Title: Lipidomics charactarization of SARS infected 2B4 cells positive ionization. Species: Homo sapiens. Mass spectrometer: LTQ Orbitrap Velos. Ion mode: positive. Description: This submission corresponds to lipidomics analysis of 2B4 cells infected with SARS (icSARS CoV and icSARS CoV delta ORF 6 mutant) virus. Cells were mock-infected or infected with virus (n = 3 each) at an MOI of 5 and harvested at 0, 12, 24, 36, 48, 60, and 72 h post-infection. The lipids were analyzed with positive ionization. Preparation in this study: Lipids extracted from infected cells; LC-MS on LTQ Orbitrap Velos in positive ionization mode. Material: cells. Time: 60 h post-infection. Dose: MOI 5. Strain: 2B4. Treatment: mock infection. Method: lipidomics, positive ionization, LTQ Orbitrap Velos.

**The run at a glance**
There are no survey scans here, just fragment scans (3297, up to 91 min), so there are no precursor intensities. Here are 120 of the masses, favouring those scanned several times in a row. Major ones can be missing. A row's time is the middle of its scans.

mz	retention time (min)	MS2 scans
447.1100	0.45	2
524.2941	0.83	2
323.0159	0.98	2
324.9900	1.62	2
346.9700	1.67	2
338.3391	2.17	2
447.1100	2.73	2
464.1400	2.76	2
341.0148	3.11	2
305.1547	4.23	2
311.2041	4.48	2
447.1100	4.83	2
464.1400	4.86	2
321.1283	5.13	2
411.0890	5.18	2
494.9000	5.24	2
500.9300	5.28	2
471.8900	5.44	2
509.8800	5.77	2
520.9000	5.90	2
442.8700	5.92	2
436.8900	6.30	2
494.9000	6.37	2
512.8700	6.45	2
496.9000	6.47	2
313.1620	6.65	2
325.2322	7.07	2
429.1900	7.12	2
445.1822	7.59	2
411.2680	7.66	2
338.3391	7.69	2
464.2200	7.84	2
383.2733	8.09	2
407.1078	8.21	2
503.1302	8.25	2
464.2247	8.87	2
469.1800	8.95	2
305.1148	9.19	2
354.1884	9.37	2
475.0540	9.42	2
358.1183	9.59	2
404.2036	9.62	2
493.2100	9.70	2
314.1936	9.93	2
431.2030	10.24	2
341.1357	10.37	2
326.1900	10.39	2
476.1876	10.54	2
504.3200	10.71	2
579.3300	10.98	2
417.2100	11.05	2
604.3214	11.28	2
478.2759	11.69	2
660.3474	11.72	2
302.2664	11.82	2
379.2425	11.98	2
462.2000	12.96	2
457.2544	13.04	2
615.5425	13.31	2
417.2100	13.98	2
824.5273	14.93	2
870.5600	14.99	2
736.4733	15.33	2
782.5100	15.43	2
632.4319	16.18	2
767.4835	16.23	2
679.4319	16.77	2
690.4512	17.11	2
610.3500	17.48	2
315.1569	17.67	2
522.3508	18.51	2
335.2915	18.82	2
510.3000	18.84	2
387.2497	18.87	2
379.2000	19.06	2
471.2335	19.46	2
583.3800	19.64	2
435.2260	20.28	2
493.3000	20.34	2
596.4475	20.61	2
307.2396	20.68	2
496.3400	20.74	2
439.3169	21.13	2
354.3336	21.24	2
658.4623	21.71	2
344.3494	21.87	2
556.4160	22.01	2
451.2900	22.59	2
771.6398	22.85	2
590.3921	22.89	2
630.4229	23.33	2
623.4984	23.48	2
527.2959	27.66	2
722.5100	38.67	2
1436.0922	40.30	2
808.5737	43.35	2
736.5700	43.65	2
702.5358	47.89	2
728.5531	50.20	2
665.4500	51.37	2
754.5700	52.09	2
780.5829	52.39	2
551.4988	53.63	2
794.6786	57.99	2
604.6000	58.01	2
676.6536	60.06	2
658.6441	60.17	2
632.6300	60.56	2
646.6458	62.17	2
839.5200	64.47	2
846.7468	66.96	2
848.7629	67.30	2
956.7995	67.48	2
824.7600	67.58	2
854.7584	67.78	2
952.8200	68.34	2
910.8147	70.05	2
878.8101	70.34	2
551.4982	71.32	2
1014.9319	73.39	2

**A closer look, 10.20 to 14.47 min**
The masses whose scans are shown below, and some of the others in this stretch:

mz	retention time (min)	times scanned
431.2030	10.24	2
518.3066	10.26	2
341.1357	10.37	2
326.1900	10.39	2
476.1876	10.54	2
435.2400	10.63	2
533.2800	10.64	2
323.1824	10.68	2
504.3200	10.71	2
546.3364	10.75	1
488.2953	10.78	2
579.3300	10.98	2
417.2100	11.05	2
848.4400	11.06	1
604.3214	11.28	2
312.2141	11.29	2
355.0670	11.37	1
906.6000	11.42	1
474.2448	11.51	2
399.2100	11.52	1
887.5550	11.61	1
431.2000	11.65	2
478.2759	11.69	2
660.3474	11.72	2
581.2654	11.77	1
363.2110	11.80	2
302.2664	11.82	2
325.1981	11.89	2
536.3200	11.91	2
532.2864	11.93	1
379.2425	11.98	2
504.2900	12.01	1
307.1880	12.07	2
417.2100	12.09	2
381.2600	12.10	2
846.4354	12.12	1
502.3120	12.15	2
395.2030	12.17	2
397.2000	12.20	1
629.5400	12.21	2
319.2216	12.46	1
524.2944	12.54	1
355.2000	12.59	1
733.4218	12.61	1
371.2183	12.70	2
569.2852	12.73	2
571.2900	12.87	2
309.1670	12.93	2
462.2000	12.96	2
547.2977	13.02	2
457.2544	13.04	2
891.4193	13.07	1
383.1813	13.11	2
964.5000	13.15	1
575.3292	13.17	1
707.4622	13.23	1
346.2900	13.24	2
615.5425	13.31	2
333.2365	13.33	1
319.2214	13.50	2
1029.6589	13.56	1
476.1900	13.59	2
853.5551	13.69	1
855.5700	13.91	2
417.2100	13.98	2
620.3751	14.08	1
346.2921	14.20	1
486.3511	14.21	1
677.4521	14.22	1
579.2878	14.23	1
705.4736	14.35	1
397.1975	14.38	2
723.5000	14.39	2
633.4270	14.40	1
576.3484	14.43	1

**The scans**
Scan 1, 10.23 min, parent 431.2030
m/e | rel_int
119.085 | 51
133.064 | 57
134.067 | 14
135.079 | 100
Composition C24H31O7+; not identified further. This scan alone may not settle the call. (p = 0.92).
Fragment ions:
  119.085: C9H11+
  133.064: C9H9O+
  135.079: C9H11O+

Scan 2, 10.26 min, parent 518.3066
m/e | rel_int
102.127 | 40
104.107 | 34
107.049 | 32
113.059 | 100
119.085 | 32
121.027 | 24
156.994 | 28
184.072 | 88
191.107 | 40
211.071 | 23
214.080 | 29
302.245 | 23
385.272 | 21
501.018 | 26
By mass alone: 119.085 C9H11+, 113.059 C6H9O2+, 107.049 C7H7O+, 104.107 C5H14NO+, 102.127 C6H16N+. Often a marker: 104.107 (choline); isomers are possible.

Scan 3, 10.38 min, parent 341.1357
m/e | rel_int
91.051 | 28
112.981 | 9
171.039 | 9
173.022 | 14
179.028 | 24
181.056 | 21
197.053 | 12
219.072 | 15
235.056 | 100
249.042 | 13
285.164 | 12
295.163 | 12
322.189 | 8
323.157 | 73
Composition C20H21O5+; not identified further. This scan alone may not settle the call. Much of the strong signal is not assigned to this ion.

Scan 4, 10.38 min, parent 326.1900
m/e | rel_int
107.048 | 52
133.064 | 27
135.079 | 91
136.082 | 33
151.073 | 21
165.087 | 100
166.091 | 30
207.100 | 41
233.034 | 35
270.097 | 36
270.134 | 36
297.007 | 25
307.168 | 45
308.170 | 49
By mass alone: 135.079 C9H11O+, 107.048 C7H7O+.

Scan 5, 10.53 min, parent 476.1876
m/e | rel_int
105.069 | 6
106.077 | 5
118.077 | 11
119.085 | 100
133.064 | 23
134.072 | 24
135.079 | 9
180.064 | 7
Ion formula probably C24H30NO9+. This scan alone may not settle the call. (p = 0.75).
Fragment ions:
  105.069: C8H9+
  118.077: C9H10+•
  119.085: C9H11+
  133.064: C9H9O+
  134.072: C9H10O+•
  135.079: C9H11O+
  180.064: C9H10NO3+

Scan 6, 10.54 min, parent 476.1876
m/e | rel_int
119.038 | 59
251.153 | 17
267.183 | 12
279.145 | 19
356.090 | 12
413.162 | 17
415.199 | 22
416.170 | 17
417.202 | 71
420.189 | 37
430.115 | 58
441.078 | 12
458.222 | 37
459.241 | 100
Ion formula probably C24H30NO9+. This scan alone may not settle the call. Much of the strong signal is not assigned to this ion.

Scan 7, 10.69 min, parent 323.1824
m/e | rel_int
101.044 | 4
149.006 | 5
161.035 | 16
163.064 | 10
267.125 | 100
Ion formula probably C18H27O5+. This scan alone may not settle the call.

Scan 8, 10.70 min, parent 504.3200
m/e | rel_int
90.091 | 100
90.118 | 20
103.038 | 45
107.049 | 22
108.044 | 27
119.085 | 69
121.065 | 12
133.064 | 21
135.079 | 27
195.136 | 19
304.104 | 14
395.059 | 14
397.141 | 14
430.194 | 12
Ion formula probably C29H47NO4P+. (p = 0.57).
Fragment ions:
  90.091: C4H12NO+
  107.049: C7H7O+
  108.044: C6H6NO+
  119.085: C9H11+
  133.064: C9H9O+
  135.079: C9H11O+

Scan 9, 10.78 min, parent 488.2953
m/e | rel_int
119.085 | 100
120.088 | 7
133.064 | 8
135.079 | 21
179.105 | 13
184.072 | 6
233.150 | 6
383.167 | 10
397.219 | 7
Ion formula probably C28H42NO6+. (p = 0.77).
Fragment ions:
  119.085: C9H11+
  133.064: C9H9O+
  135.079: C9H11O+
  179.105: C11H15O2+

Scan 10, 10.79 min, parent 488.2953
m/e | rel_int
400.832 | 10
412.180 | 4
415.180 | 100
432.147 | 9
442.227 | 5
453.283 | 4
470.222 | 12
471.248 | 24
Ion formula probably C28H42NO6+. This scan alone may not settle the call. Much of the strong signal is not assigned to this ion.

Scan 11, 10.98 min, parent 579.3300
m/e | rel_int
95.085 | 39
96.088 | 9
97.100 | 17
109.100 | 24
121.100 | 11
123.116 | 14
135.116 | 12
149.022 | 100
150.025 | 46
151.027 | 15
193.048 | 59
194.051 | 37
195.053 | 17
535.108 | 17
By mass alone: 135.116 C10H15+, 123.116 C9H15+, 121.100 C9H13+, 109.100 C8H13+, 97.100 C7H13+, 95.085 C7H11+.

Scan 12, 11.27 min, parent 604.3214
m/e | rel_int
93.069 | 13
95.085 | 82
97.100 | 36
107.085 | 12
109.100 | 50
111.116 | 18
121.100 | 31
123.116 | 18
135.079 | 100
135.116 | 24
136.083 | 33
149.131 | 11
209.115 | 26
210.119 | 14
[M+NH4]+ of C36H42O7; a weak lead is CC(C)(c1ccc(O)cc1)c1ccc(OCC(O)COc2ccc(C(C)(C)c3ccc(OCC(O)CO)cc3)cc2)cc1 or something close to it. (p = 0.52). Likely class: Benzene and substituted derivatives.
Candidates for C36H42O7 [M+NH4]+, with the chance of each:
  CC(C)(c1ccc(O)cc1)c1ccc(OCC(O)COc2ccc(C(C)(C)c3ccc(OCC(O)CO)cc3)cc2)cc1, p=44%
  CC(C)(c1ccc(OCC(O)CO)cc1)c1ccc(Oc2ccc(C(C)(C)c3ccc(OCC(O)CO)cc3)cc2)cc1, p=9%
  other, p=47%
Fragment ions:
  93.069: C7H9+
  95.085: C7H11+
  97.100: C7H13+
  107.085: C8H11+
  109.100: C8H13+
  111.116: C8H15+
  121.100: C9H13+
  123.116: C9H15+
  135.079: C9H11O+
  135.116: C10H15+
  149.131: C11H17+
  209.115: C12H17O3+

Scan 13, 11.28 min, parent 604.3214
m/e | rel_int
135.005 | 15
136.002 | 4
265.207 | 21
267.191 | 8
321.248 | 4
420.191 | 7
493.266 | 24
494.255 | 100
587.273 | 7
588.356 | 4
Composition C36H46NO7+; not identified further. This scan alone may not settle the call.

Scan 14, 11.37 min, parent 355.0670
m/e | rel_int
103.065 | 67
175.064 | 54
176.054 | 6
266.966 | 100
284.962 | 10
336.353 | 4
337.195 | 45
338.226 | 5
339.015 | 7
Likely siloxane background ion. This scan alone may not settle the call. (p = 0.93)

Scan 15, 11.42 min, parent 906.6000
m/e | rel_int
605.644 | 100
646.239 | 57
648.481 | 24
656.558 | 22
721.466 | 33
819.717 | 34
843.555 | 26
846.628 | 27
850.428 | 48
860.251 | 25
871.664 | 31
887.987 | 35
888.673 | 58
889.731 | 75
Ion formula probably C47H89NO13P+.

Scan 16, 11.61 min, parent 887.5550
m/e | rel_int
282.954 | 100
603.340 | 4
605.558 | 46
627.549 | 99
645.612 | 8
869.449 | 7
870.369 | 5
Ion formula probably C47H84O13P+. This scan alone may not settle the call. (p = 0.71).
Fragment ions:
  605.558: C36H78O4P+
  627.549: C38H75O6+
  645.612: C43H81O3+

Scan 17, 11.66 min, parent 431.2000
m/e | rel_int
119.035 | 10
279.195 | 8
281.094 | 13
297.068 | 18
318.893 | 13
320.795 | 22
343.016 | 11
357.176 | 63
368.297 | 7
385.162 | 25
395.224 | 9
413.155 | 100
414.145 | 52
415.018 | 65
Ion formula probably C22H32NaO7+. This scan alone may not settle the call. Much of the strong signal is not assigned to this ion.

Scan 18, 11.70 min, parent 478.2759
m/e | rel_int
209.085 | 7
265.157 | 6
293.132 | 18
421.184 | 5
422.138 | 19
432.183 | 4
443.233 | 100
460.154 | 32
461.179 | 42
Composition C26H40NO7+; not identified further. This scan alone may not settle the call.

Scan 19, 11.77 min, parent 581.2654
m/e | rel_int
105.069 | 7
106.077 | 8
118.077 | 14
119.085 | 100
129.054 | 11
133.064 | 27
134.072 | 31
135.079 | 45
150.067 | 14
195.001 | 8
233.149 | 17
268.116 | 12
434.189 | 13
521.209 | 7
By mass alone: 135.079 C9H11O+, 129.054 C6H9O3+, 119.085 C9H11+, 105.069 C8H9+. Formula candidates: C28H41N2O11+, score 0.30.

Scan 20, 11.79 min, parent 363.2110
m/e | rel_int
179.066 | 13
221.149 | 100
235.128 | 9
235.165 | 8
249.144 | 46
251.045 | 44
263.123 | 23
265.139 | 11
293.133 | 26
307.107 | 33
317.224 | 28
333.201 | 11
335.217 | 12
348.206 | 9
Mass differences fit CO to 335.217, CH2O to 333.201.

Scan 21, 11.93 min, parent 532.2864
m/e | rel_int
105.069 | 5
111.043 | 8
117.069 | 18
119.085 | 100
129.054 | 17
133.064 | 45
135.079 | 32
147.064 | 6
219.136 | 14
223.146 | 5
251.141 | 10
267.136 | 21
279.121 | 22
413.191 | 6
Formula candidates: C29H42NO8+, score 0.86. Assuming C29H42NO8+: fragments: 413.191 C24H29O6+, 279.121 C15H19O5+, 267.136 C18H19O2+, 251.141 C18H19O+, 223.146 C17H19+, 219.136 C14H19O2+, 147.064 C6H11O4+, 135.079 C9H11O+, 133.064 C9H9O+, 129.054 C6H9O3+, 119.085 C9H11+, 117.069 C9H9+, 111.043 C6H7O2+, 105.069 C8H9+.

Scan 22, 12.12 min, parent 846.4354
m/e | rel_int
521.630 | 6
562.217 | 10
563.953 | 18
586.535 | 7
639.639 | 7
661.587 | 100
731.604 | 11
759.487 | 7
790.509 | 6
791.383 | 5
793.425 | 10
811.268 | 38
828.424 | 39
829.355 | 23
Ion formula probably C48H64NO12+. This ion alone may not settle the call. Much of the strong signal is not assigned to this ion.

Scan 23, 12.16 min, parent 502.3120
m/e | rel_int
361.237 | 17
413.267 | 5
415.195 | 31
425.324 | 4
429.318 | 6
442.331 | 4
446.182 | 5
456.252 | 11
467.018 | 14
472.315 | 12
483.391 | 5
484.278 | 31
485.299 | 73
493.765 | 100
Ion formula probably C29H44NO6+. This scan alone may not settle the call. Much of the strong signal is not assigned to this ion.

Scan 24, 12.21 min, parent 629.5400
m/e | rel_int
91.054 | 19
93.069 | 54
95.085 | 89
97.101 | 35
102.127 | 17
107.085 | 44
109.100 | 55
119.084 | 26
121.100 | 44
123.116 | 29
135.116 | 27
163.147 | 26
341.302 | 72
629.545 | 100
By mass alone: 163.147 C12H19+, 135.116 C10H15+, 123.116 C9H15+, 121.100 C9H13+, 119.084 C9H11+, 109.100 C8H13+, 107.085 C8H11+, 102.127 C6H16N+, 97.101 C7H13+, 95.085 C7H11+, 93.069 C7H9+, 91.054 C7H7+. Often a marker: 91.054 (benzyl or tropylium); isomers are possible. Formula candidates: C36H73N2O6+, score 0.47.

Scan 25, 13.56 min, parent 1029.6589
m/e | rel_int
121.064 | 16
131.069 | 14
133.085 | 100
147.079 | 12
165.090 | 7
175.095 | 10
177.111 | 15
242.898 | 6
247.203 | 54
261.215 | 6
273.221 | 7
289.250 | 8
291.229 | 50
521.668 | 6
By mass alone: 133.085 C6H13O3+, 131.069 C6H11O3+, 121.064 C8H9O+. Often a marker: 133.085 (polyethylene glycol unit); isomers are possible.

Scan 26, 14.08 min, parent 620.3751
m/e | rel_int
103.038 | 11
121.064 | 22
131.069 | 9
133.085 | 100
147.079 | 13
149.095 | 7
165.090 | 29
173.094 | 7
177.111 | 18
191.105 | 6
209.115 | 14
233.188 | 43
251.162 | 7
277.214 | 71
Formula candidates: C34H54NO9+, score 0.60. Top candidate: [M+NH4]+ of C34H50O9. Assuming C34H54NO9+: assigned ions: 277.214 C18H29O2+, 251.162 C15H23O3+, 233.188 C16H25O+, 209.115 C12H17O3+, 191.105 C12H15O2+, 173.094 C12H13O+, 165.090 C10H13O2+, 149.095 C10H13O+, 147.079 C10H11O+, 131.069 C6H11O3+, 121.064 C8H9O+, 103.038 C4H7O3+.

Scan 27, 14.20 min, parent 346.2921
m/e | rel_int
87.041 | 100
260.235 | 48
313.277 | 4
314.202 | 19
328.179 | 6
Ion formula probably C19H40NO4+. Much of the strong signal is not assigned to this ion.

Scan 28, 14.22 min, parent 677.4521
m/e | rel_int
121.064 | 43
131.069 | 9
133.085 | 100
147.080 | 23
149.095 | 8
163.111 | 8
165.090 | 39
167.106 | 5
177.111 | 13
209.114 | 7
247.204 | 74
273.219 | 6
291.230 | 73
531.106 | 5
By mass alone: 149.095 C10H13O+, 133.085 C6H13O3+, 131.069 C6H11O3+, 121.064 C8H9O+. Often a marker: 133.085 (polyethylene glycol unit); isomers are possible. Formula candidates: C34H65N2O11+, score 0.45.

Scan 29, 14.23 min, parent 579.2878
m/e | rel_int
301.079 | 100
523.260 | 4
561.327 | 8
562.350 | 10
Ion formula probably C32H44NaO8+. This scan alone may not settle the call. Much of the strong signal is not assigned to this ion.

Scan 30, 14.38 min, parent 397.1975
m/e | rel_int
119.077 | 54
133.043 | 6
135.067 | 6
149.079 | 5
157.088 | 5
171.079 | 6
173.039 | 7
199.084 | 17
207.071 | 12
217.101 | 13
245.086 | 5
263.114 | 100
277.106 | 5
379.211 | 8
Composition C24H29O5+; not identified further. This scan alone may not settle the call. Much of the strong signal is not assigned to this ion.

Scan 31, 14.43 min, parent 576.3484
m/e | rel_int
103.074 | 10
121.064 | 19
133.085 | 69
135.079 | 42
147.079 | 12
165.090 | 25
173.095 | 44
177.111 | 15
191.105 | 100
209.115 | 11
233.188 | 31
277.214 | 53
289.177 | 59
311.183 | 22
Formula candidates: C32H50NO8+, score 0.87. Top candidate: [M+NH4]+ of C32H46O8. Assuming C32H50NO8+: peaks explained: 311.183 C17H27O5+, 289.177 C18H25O3+, 277.214 C18H29O2+, 233.188 C16H25O+, 209.115 C12H17O3+, 191.105 C12H15O2+, 173.095 C12H13O+, 165.090 C10H13O2+, 147.079 C10H11O+, 135.079 C9H11O+, 121.064 C8H9O+, 103.074 C5H11O2+.

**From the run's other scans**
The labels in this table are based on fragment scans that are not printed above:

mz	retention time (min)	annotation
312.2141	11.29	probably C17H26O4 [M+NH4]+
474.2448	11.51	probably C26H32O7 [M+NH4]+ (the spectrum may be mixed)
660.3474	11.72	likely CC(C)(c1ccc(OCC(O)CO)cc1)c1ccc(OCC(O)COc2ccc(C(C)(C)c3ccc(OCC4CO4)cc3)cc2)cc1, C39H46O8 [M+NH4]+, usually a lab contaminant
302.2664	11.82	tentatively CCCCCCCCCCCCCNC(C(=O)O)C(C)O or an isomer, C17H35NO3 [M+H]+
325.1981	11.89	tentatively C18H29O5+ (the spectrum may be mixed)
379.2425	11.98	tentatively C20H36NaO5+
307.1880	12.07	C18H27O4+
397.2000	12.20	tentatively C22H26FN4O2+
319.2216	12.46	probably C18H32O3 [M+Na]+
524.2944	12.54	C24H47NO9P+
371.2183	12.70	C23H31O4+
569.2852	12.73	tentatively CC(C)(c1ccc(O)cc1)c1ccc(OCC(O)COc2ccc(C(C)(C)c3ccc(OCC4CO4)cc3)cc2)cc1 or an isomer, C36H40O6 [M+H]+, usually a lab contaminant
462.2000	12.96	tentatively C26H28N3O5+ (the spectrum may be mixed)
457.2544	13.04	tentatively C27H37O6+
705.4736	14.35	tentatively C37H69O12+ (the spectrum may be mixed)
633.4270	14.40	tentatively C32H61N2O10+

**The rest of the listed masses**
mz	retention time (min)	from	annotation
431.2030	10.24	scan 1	probably C24H31O7+
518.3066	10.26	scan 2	unknown
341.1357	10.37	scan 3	probably C20H21O5+ (the spectrum may be mixed)
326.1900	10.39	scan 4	unknown
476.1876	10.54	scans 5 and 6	tentatively C24H30NO9+
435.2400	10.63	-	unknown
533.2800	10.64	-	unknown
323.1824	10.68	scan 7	tentatively C18H27O5+
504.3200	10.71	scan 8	tentatively C29H47NO4P+
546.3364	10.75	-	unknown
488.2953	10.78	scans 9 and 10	tentatively C28H42NO6+
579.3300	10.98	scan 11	unknown
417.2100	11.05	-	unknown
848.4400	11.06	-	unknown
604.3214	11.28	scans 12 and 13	tentatively CC(C)(c1ccc(O)cc1)c1ccc(OCC(O)COc2ccc(C(C)(C)c3ccc(OCC(O)CO)cc3)cc2)cc1 or an isomer, C36H42O7 [M+NH4]+, usually a lab contaminant
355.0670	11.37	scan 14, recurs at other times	probably a siloxane background ion (perhaps background, or a peak's tail)
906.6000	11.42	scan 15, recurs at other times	tentatively C47H89NO13P+ (perhaps background, or a peak's tail)
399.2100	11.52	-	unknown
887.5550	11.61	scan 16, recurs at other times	tentatively C47H84O13P+ (perhaps background, or a peak's tail)
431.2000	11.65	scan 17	tentatively C22H32NaO7+ (the spectrum may be mixed)
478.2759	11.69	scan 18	probably C26H40NO7+
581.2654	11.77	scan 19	unknown
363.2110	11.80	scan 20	unknown
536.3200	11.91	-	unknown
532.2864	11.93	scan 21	unknown
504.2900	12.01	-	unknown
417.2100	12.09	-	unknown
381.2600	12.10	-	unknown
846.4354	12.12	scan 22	tentatively C48H64NO12+ (the spectrum may be mixed)
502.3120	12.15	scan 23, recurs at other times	tentatively C29H44NO6+ (the spectrum may be mixed) (perhaps background, or a peak's tail)
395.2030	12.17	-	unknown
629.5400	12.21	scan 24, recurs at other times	unknown (perhaps background, or a peak's tail)
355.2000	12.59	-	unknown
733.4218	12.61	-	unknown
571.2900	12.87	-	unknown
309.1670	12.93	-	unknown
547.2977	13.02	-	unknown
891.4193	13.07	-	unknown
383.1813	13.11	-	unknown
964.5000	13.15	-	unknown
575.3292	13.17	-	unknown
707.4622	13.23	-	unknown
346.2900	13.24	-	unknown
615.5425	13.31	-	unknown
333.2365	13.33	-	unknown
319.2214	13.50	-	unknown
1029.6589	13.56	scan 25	unknown
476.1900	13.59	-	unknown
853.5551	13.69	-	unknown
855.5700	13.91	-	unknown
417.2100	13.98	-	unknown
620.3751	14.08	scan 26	unknown
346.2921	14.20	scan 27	tentatively C19H40NO4+ (the spectrum may be mixed)
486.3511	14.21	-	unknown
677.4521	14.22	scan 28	unknown
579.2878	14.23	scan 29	tentatively C32H44NaO8+ (the spectrum may be mixed)
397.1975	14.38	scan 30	probably C24H29O5+ (the spectrum may be mixed)
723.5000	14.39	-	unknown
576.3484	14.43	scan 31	unknown